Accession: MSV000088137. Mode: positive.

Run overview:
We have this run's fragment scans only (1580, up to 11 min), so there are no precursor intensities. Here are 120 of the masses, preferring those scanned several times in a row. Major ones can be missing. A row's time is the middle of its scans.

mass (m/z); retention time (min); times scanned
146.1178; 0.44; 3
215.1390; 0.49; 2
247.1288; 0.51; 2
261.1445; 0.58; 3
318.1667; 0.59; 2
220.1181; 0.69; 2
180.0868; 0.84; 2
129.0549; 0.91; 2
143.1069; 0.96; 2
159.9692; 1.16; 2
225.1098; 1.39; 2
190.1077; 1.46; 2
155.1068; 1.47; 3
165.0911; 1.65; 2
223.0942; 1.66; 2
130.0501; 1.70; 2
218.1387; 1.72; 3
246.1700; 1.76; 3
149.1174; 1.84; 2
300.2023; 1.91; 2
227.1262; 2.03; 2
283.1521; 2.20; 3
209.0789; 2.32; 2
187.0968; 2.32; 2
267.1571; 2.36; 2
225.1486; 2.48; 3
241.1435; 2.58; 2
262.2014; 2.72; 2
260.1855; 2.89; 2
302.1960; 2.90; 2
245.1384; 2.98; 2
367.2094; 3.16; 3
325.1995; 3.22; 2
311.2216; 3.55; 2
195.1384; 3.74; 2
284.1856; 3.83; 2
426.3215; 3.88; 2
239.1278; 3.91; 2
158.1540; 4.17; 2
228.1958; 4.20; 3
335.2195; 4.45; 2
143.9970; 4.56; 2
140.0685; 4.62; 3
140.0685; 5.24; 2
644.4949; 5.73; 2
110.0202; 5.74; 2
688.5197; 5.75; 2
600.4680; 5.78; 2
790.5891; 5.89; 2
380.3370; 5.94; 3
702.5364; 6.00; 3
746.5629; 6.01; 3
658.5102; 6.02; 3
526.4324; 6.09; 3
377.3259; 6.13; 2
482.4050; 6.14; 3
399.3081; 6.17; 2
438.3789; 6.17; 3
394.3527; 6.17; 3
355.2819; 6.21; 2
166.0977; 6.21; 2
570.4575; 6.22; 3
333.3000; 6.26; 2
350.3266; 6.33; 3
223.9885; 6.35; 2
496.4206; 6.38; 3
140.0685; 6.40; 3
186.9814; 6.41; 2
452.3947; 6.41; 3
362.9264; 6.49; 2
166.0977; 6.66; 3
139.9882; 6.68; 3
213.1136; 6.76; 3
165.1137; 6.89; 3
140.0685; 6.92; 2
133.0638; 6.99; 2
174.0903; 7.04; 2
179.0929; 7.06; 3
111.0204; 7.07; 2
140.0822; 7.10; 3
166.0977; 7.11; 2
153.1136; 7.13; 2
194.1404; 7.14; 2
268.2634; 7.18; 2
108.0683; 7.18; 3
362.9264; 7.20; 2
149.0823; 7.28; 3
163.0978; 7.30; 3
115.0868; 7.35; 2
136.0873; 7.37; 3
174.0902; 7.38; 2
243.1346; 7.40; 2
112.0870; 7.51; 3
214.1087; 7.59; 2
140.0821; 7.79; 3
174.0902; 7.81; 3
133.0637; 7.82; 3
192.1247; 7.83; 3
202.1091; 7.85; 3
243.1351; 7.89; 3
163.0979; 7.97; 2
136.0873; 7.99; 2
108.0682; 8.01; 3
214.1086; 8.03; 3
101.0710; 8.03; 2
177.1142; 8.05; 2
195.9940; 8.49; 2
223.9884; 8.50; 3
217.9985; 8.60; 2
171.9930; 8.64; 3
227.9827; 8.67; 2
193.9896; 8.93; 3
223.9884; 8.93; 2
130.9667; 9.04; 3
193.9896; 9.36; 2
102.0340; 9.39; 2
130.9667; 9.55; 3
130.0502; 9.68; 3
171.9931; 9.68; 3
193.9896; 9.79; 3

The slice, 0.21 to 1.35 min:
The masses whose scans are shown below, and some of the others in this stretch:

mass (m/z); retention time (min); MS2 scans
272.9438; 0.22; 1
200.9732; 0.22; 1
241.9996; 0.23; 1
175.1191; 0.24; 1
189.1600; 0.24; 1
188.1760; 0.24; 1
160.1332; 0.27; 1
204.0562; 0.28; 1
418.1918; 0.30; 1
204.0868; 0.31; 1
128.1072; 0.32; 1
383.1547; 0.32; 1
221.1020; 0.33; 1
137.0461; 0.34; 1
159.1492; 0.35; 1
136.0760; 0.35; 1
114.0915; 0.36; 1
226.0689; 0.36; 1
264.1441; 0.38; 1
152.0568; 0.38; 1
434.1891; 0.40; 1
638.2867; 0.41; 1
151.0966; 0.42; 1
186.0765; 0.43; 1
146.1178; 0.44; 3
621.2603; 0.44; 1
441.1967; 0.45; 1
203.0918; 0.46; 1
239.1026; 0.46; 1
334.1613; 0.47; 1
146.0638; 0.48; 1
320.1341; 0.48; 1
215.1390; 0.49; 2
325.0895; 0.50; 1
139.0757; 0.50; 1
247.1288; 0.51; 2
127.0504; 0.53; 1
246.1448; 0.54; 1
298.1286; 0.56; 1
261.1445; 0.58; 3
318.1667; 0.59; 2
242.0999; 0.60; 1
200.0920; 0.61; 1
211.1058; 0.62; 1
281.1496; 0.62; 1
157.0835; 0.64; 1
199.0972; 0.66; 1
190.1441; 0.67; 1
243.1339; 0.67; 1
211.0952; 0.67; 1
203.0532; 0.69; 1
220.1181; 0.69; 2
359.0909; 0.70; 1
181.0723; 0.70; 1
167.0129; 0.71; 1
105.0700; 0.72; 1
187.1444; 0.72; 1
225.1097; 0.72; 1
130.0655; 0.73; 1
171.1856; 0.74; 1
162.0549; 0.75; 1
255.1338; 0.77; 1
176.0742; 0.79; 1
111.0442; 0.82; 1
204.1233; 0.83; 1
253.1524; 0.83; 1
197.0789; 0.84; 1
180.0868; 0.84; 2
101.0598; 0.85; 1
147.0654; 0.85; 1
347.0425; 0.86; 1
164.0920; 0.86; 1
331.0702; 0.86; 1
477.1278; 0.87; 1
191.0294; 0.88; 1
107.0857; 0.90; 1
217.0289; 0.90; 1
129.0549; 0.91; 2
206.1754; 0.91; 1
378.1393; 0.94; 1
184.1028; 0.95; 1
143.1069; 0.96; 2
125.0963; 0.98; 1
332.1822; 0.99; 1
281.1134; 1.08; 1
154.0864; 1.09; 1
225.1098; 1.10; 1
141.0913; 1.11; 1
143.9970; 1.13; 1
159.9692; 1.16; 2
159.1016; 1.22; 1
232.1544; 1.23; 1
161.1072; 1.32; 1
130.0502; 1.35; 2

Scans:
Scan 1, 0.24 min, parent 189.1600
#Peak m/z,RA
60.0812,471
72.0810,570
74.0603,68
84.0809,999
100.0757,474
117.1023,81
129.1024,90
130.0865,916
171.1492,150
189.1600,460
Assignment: Composition C9H21N2O2+; not identified further.
Assigned peaks: 60.0812 C3H10N+; 72.0810 C4H10N+; 74.0603 C3H8NO+; 84.0809 C5H10N+; 100.0757 C5H10NO+ (C4H11NO lost); 117.1023 C5H13N2O+ (C4H8O lost); 129.1024 C6H13N2O+ (C3H8O lost); 130.0865 C6H12NO2+ (C3H9N lost); 171.1492 C9H19N2O+ (H2O lost); 189.1600 precursor

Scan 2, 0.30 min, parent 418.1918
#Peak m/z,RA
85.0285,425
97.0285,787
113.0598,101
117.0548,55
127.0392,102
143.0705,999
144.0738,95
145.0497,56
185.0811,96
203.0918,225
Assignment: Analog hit: Palatinose | OCC1OC(OCC2OC(O)(CO)C(O)C2O)C(O)C(O)C1O | [M+NH4]+ | delta +58.0419 | +C3H6O. That gives C15H28O12 ([M+NH4]+). The formula is firmer than the structure.
Assigned peaks: 85.0285 C4H5O2+; 97.0285 C5H5O2+; 113.0598 C6H9O2+; 127.0392 C6H7O3+; 143.0705 C7H11O3+; 145.0497 C6H9O4+; 185.0811 C9H13O4+; 203.0918 C9H15O5+

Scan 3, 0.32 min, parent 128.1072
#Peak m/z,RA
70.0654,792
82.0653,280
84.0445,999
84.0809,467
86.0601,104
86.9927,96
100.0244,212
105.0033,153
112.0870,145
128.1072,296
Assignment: Composition C7H14NO+; not identified further.
Assigned peaks: 70.0654 C4H8N+ (C3H6O lost); 82.0653 C5H8N+ (C2H6O lost); 84.0445 C4H6NO+ (C3H8 lost); 84.0809 C5H10N+ (C2H4O lost); 86.0601 C4H8NO+ (C3H6 lost); 128.1072 precursor

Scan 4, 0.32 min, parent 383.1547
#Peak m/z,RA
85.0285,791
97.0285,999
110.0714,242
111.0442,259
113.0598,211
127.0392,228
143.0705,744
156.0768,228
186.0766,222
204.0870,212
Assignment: C15H27O11+; most likely C15H26O11 as [M+H]+. No structure assigned.
Assigned peaks: 85.0285 C4H5O2+; 97.0285 C5H5O2+; 111.0442 C6H7O2+; 113.0598 C6H9O2+; 127.0392 C6H7O3+; 143.0705 C7H11O3+

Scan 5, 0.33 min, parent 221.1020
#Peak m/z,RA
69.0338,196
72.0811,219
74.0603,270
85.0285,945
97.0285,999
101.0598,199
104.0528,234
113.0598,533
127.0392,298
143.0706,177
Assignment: Low-mass fragments fit 143.0706 C7H11O3+, 113.0598 C6H9O2+, 101.0598 C5H9O2+, 85.0285 C4H5O2+, 74.0603 C3H8NO+, 72.0811 C4H10N+, 69.0338 C4H5O+.

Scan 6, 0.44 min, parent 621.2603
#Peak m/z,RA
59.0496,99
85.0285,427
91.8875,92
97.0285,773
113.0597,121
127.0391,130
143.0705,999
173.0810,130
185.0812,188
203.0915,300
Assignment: C24H45O18+; most likely C24H44O18 as [M+H]+. No structure assigned.
Assigned peaks: 59.0496 C3H7O+; 85.0285 C4H5O2+; 97.0285 C5H5O2+; 113.0597 C6H9O2+; 127.0391 C6H7O3+; 143.0705 C7H11O3+; 173.0810 C8H13O4+; 185.0812 C9H13O4+; 203.0915 C9H15O5+

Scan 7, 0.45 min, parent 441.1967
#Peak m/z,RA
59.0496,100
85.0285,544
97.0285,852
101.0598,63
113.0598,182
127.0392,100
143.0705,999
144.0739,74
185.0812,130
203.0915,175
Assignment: Composition C18H33O12+; not identified further.
Assigned peaks: 59.0496 C3H7O+; 85.0285 C4H5O2+; 97.0285 C5H5O2+; 101.0598 C5H9O2+; 113.0598 C6H9O2+; 127.0392 C6H7O3+; 143.0705 C7H11O3+; 185.0812 C9H13O4+; 203.0915 C9H15O5+

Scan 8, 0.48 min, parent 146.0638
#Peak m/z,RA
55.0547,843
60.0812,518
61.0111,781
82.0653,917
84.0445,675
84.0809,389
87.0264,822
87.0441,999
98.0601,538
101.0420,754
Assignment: C6H12NOS+; most likely C6H11NOS as [M+H]+. No structure assigned.
Assigned peaks: 55.0547 C4H7+ (C2H5NOS lost); 60.0812 C3H10N+ (C3H2OS lost); 61.0111 C2H5S+ (C4H7NO lost); 82.0653 C5H8N+ (CH4OS lost); 84.0445 C4H6NO+ (C2H6S lost); 84.0809 C5H10N+ (CH2OS lost); 87.0264 C4H7S+ (C2H5NO lost); 98.0601 C5H8NO+ (CH4S lost); 101.0420 C5H9S+ (CH3NO lost)
Chance of each structure for C6H11NOS [M+H]+: 5-methylsulfinylpentyl nitrile, C[S+]([O-])CCCCC#N (0.46); not listed (0.54)

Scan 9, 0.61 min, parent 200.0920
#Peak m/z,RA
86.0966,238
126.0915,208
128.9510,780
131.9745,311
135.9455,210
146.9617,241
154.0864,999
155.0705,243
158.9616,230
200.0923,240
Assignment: Composition C9H14NO4+; not identified further. This scan alone may not settle the call. Much of the strong signal is not assigned to this ion.

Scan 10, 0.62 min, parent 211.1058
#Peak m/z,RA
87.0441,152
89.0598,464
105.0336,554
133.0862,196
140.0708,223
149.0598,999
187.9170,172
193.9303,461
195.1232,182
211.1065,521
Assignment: Tentative composition C8H16N2NaO3+. The call may need more than this one scan.

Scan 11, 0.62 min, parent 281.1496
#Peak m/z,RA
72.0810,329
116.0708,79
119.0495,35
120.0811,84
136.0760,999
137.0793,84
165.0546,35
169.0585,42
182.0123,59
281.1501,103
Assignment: [M+H]+ of C14H20N2O4; a weak lead is Val-Tyr, CC(C)C(N)C(=O)NC(Cc1ccc(O)cc1)C(=O)O or something close to it. Class: Carboxylic acids and derivatives.
Assigned peaks: 72.0810 C4H10N+; 116.0708 C5H10NO2+; 120.0811 C8H10N+; 136.0760 C8H10NO+; 281.1501 precursor
Chance of each structure for C14H20N2O4 [M+H]+: Val-Tyr, CC(C)C(N)C(=O)NC(Cc1ccc(O)cc1)C(=O)O (0.21); Tyrosyl-Valine, CC(C)C(NC(=O)C(N)Cc1ccc(O)cc1)C(=O)O (0.05); not listed (0.74)

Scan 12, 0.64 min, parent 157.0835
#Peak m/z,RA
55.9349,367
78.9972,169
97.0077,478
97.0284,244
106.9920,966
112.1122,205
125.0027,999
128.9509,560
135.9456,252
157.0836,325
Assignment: Tentative composition C6H14NaO3+. This scan alone may not settle the call. Much of the strong signal is not assigned to this ion.

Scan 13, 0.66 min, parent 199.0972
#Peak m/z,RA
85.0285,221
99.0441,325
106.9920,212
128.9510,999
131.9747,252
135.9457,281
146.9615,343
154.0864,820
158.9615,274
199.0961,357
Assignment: Composition C10H15O4+; not identified further. This scan alone may not settle the call. Much of the strong signal is not assigned to this ion.

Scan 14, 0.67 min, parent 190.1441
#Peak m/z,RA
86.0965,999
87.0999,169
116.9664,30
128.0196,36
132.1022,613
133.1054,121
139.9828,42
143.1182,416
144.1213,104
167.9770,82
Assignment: C9H20NO3+; most likely C9H19NO3 as [M+H]+. No structure assigned.
Assigned peaks: 86.0965 C5H12N+; 132.1022 C6H14NO2+ (C3H6O lost)
Chance of each structure for C9H19NO3 [M+H]+: CC(C)CC(NC(C)CO)C(=O)O (0.19); CCC(C)C(NC(C)CO)C(=O)O (0.14); not listed (0.67)

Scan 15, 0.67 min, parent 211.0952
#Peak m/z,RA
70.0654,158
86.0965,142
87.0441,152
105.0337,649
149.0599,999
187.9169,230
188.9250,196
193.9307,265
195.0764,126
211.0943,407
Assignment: Low-mass fragments fit 87.0441 C4H7O2+, 70.0654 C4H8N+. Possible markers: 70.0654 (proline immonium).

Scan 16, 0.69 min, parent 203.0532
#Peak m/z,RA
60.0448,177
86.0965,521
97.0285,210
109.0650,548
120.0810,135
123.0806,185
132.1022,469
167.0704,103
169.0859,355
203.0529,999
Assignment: Low-mass fragments fit 97.0285 C5H5O2+, 60.0448 C2H6NO+.

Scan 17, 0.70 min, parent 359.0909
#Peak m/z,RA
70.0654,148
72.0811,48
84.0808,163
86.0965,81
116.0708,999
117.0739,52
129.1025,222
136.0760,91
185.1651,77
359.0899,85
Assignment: C14H19N2O7S+; most likely C14H18N2O7S as [M+H]+. No structure assigned.
Assigned peaks: 70.0654 C4H8N+; 72.0811 C4H10N+; 84.0808 C5H10N+; 86.0965 C5H12N+; 116.0708 C5H10NO2+; 129.1025 C6H13N2O+; 136.0760 C8H10NO+; 359.0899 precursor
Chance of each structure for C14H18N2O7S [M+H]+: NC(Cc1ccc(OS(=O)(=O)O)cc1)C(=O)N1CCCC1C(=O)O (in silico) (0.21); not listed (0.79)

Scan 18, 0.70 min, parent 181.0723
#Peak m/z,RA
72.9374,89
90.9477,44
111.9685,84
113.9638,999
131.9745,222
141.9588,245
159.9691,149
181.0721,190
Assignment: Composition C7H9N4O2+; not identified further. This scan alone may not settle the call. Much of the strong signal is not assigned to this ion.

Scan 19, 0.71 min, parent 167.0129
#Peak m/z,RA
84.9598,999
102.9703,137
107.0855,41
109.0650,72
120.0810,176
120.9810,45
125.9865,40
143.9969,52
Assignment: Reads as calcium adduct ion (CaC5H7N2O2+).

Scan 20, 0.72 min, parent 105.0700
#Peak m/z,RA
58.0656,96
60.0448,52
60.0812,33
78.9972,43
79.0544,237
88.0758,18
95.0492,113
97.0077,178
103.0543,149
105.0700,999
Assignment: Composition C8H9+; not identified further.

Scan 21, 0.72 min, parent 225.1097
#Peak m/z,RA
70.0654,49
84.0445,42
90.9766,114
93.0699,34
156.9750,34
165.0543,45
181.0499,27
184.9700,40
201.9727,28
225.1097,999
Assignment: Low-mass fragments fit 70.0654 C4H8N+. Possible markers: 70.0654 (proline immonium).

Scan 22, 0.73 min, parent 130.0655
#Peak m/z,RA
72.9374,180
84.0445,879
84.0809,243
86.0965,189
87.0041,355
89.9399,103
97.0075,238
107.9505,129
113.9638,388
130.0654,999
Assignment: Tentative composition C9H8N+. May be an in-source fragment. Much of the strong signal is not assigned to this ion.

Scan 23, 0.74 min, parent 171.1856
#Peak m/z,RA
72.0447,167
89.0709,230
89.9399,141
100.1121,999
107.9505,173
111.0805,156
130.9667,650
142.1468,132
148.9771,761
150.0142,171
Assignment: Composition C10H23N2+; not identified further. This scan alone may not settle the call. Much of the strong signal is not assigned to this ion.

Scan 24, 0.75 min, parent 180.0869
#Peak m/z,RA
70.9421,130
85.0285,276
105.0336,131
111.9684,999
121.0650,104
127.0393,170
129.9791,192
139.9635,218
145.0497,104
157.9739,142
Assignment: C6H14NO5+; most likely C6H10O5 as [M+NH4]+. No structure assigned. Much of the strong signal is not assigned to this ion.

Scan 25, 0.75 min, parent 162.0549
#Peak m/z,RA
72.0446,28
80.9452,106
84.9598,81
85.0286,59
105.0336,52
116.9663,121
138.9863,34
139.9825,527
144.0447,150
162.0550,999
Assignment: Tentative composition C9H8NO2+.

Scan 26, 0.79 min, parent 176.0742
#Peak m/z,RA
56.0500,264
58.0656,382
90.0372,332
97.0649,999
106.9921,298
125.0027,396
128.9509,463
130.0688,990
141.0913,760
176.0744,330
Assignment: Tentative composition C7H14NO2S+.
Assigned peaks: 56.0500 C3H6N+; 58.0656 C3H8N+; 90.0372 C3H8NS+ (C4H6O2 lost); 97.0649 C6H9O+ (CH5NOS lost); 130.0688 C6H12NS+ (CH2O2 lost); 176.0744 precursor
Chance of each structure for C7H13NO2S [M+H]+: 2,2-dimethyl-1,3-thiazinane-4-carboxylic acid, CC1(C)NC(C(=O)O)CCS1 (0.28); 2-ethyl-1,3-thiazinane-4-carboxylic acid, CCC1NC(C(=O)O)CCS1 (0.07); 2,5,5-trimethylthiazolidine-4-carboxylic acid, CC1NC(C(=O)O)C(C)(C)S1 (0.04); not listed (0.61)

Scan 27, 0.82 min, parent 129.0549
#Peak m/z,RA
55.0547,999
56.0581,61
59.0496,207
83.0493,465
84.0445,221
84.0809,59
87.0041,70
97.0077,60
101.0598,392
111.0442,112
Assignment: Composition C6H9O3+; not identified further. May be an in-source fragment.
Assigned peaks: 55.0547 C4H7+ (C2H2O3 lost); 59.0496 C3H7O+ (C3H2O2 lost); 83.0493 C5H7O+ (CH2O2 lost); 101.0598 C5H9O2+ (CO lost); 111.0442 C6H7O2+ (H2O lost)

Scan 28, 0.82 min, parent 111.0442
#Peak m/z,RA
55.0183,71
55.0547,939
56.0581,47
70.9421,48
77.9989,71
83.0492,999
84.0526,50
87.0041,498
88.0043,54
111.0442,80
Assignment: Composition C6H7O2+; not identified further. May be an in-source fragment.
Assigned peaks: 55.0183 C3H3O+ (C3H4O lost); 55.0547 C4H7+ (C2O2 lost); 83.0492 C5H7O+ (CO lost); 111.0442 precursor

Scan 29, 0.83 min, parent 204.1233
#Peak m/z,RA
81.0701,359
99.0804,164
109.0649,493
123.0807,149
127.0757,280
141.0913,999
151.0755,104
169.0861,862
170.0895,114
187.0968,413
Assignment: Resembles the [M+NH4]+ spectrum of gamma-Octanolactone (CCCCC1CCC(=O)O1, m/z 160.1332); the precursor differs by +CO2. Ion C9H18NO4+, neutral C9H14O4. Treat the relationship as a lead only.
Assigned peaks: 81.0701 C6H9+; 127.0757 C7H11O2+ (C2H7NO2 lost); 141.0913 C8H13O2+ (CH5NO2 lost); 151.0755 C9H11O2+ (2 H2O + NH3 lost); 169.0861 C9H13O3+ (H2O + NH3 lost); 187.0968 C9H15O4+ (NH3 lost)

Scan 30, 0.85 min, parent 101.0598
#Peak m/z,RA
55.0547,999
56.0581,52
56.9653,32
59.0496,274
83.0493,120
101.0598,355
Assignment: Composition C5H9O2+; not identified further. May be an in-source fragment.
Assigned peaks: 55.0547 C4H7+ (CH2O2 lost); 59.0496 C3H7O+ (C2H2O lost); 83.0493 C5H7O+ (H2O lost); 101.0598 precursor

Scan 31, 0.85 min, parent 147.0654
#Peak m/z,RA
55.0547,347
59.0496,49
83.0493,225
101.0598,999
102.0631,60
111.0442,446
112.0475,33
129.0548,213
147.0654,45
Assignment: Neutral formula C6H10O4 ([M+H]+); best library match adipic acid, SMILES O=C(O)CCCCC(=O)O.
Assigned peaks: 55.0547 C4H7+ (C2H4O4 lost); 59.0496 C3H7O+ (C3H4O3 lost); 83.0493 C5H7O+ (CH2O2 + H2O lost); 101.0598 C5H9O2+ (CH2O2 lost); 111.0442 C6H7O2+ (2 H2O lost); 129.0548 C6H9O3+ (H2O lost); 147.0654 precursor

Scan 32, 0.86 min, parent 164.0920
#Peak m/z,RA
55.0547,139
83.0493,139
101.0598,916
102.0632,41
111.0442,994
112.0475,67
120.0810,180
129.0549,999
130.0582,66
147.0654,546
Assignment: Appears at about the same time as scan 31, and together they fit one molecule, C6H10O4, as [M+H]+ there and [M+NH4]+ here. The ion is then C6H14NO4+.
Assigned peaks: 55.0547 C4H7+; 83.0493 C5H7O+; 101.0598 C5H9O2+ (CH5NO2 lost); 111.0442 C6H7O2+ (2 H2O + NH3 lost); 129.0549 C6H9O3+ (H2O + NH3 lost); 147.0654 C6H11O4+ (NH3 lost)

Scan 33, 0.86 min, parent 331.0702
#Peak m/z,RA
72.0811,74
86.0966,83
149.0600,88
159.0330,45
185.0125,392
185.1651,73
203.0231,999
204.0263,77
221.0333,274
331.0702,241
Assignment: Losses from the precursor: C6H10O4 to 185.0125. Low-mass fragments fit 86.0966 C5H12N+, 72.0811 C4H10N+.

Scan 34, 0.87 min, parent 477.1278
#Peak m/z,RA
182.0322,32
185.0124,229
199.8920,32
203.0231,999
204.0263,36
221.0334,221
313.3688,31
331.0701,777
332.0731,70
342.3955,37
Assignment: Likely metal adduct ion.

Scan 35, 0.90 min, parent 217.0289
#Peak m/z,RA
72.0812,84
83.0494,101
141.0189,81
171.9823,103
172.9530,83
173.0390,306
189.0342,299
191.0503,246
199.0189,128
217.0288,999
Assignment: Losses from the precursor: H2O to 199.0189, CO to 189.0342, CO2 to 173.0390. Low-mass fragments fit 83.0494 C5H7O+.

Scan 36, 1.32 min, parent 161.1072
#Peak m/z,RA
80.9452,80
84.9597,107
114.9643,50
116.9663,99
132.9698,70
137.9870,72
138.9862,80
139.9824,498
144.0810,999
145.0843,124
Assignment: C10H13N2+; most likely C10H12N2 as [M+H]+. No structure assigned.
Assigned peaks: 144.0810 C10H10N+ (NH3 lost)
Chance of each structure for C10H12N2 [M+H]+: Tryptamine, NCCc1c[nH]c2ccccc12 (0.37); 1-(1H-indol-3-yl)ethanamine, CC(N)c1c[nH]c2ccccc12 (0.03); not listed (0.60)

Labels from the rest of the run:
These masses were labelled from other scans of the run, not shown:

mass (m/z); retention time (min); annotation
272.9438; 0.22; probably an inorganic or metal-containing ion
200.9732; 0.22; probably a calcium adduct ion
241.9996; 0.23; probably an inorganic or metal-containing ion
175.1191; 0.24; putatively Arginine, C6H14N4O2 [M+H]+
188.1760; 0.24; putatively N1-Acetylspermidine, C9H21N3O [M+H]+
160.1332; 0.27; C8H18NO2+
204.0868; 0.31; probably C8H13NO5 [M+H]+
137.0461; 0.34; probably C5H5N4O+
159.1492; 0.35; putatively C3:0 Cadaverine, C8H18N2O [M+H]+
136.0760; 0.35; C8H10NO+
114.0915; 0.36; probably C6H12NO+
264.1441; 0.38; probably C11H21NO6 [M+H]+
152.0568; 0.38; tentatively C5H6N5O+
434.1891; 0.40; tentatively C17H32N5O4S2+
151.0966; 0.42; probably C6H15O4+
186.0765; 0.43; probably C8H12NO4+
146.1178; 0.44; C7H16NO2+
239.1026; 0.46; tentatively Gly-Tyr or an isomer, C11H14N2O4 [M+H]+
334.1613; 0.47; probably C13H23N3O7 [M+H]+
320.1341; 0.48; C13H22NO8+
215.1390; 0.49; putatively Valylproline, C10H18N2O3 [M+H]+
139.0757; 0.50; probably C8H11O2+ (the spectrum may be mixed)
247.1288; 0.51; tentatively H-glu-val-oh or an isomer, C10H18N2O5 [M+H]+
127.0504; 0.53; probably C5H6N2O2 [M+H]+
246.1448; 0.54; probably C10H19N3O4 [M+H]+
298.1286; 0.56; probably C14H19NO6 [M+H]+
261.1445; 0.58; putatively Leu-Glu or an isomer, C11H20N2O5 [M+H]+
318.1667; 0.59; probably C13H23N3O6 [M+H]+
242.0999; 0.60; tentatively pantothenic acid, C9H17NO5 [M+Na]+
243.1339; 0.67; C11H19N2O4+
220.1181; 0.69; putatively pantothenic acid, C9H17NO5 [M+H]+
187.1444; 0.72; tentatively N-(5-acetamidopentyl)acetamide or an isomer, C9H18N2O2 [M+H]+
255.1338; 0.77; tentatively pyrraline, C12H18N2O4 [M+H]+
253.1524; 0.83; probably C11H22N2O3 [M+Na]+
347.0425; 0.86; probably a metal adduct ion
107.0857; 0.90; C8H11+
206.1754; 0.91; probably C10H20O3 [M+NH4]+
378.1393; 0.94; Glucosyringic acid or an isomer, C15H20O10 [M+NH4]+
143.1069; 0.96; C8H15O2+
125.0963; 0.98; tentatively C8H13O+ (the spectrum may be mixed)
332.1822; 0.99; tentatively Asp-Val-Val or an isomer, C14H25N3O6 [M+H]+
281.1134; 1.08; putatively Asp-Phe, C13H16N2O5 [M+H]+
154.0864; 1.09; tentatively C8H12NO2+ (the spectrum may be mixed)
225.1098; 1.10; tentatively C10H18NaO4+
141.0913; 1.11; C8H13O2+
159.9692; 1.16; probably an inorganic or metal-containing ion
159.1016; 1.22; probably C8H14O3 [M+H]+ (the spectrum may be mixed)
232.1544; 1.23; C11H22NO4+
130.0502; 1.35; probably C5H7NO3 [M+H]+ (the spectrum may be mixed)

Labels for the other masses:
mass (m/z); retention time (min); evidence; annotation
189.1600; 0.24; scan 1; C9H21N2O2+
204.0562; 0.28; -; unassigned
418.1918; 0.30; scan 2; probably C15H28O12 [M+NH4]+
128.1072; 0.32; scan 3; C7H14NO+
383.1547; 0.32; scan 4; probably C15H26O11 [M+H]+
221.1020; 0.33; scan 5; unassigned
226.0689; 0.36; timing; probably [M+Na]+ of the molecule that gives 204.0868 (C8H13NO5)
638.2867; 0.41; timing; probably [M+NH4]+ of the molecule that gives 621.2603 (C24H44O18)
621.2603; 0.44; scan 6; probably C24H44O18 [M+H]+
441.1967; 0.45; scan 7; C18H33O12+
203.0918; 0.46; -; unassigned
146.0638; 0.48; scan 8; probably C6H11NOS [M+H]+
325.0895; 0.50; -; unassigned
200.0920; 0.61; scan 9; probably C9H14NO4+ (the spectrum may be mixed)
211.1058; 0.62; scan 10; tentatively C8H16N2NaO3+
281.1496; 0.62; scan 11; tentatively Val-Tyr or an isomer, C14H20N2O4 [M+H]+
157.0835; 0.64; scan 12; tentatively C6H14NaO3+ (the spectrum may be mixed)
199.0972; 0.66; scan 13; probably C10H15O4+ (the spectrum may be mixed)
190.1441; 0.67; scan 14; probably C9H19NO3 [M+H]+
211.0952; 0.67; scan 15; unassigned
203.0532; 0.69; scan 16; unassigned
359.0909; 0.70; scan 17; probably C14H18N2O7S [M+H]+
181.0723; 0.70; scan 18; probably C7H9N4O2+ (the spectrum may be mixed)
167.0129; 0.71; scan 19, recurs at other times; probably a calcium adduct ion (perhaps background, or a peak's tail)
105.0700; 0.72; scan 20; probably C8H9+
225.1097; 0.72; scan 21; unassigned
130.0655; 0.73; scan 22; tentatively C9H8N+ (the spectrum may be mixed)
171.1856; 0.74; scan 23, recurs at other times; probably C10H23N2+ (the spectrum may be mixed) (perhaps background, or a peak's tail)
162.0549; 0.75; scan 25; tentatively C9H8NO2+
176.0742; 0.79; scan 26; tentatively C7H14NO2S+
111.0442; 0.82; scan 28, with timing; probably [M+H-2H2O]+ of the molecule that gives 147.0654 (putatively adipic acid)
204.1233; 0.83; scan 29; probably C9H14O4 [M+NH4]+
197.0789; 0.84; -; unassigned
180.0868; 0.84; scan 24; probably C6H10O5 [M+NH4]+ (the spectrum may be mixed)
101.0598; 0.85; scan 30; C5H9O2+
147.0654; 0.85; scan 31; putatively adipic acid, C6H10O4 [M+H]+
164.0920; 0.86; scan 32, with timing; probably [M+NH4]+ of the molecule that gives 147.0654 (putatively adipic acid)
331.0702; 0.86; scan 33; unassigned
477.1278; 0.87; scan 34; probably a metal adduct ion
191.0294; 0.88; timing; probably [M+2Na-H]+ of the molecule that gives 147.0654 (putatively adipic acid)
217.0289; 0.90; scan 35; unassigned
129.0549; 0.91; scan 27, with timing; probably [M+H-H2O]+ of the molecule that gives 147.0654 (putatively adipic acid)
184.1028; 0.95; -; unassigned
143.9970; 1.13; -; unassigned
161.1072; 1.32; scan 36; probably C10H12N2 [M+H]+

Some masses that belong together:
- At 0.31 min, 2 masses probably come from one molecule, C8H13NO5: 204.0868 [M+H]+ and 226.0689 [M+Na]+.
- At 0.44 min, 2 masses probably come from one molecule, C24H44O18: 621.2603 [M+H]+ and 638.2867 [M+NH4]+.
- At 0.85 min, 5 masses probably come from one molecule, putatively adipic acid (C6H10O4): 147.0654 [M+H]+, 164.0920 [M+NH4]+, 129.0549 [M+H-H2O]+, 111.0442 [M+H-2H2O]+ and 191.0294 [M+2Na-H]+.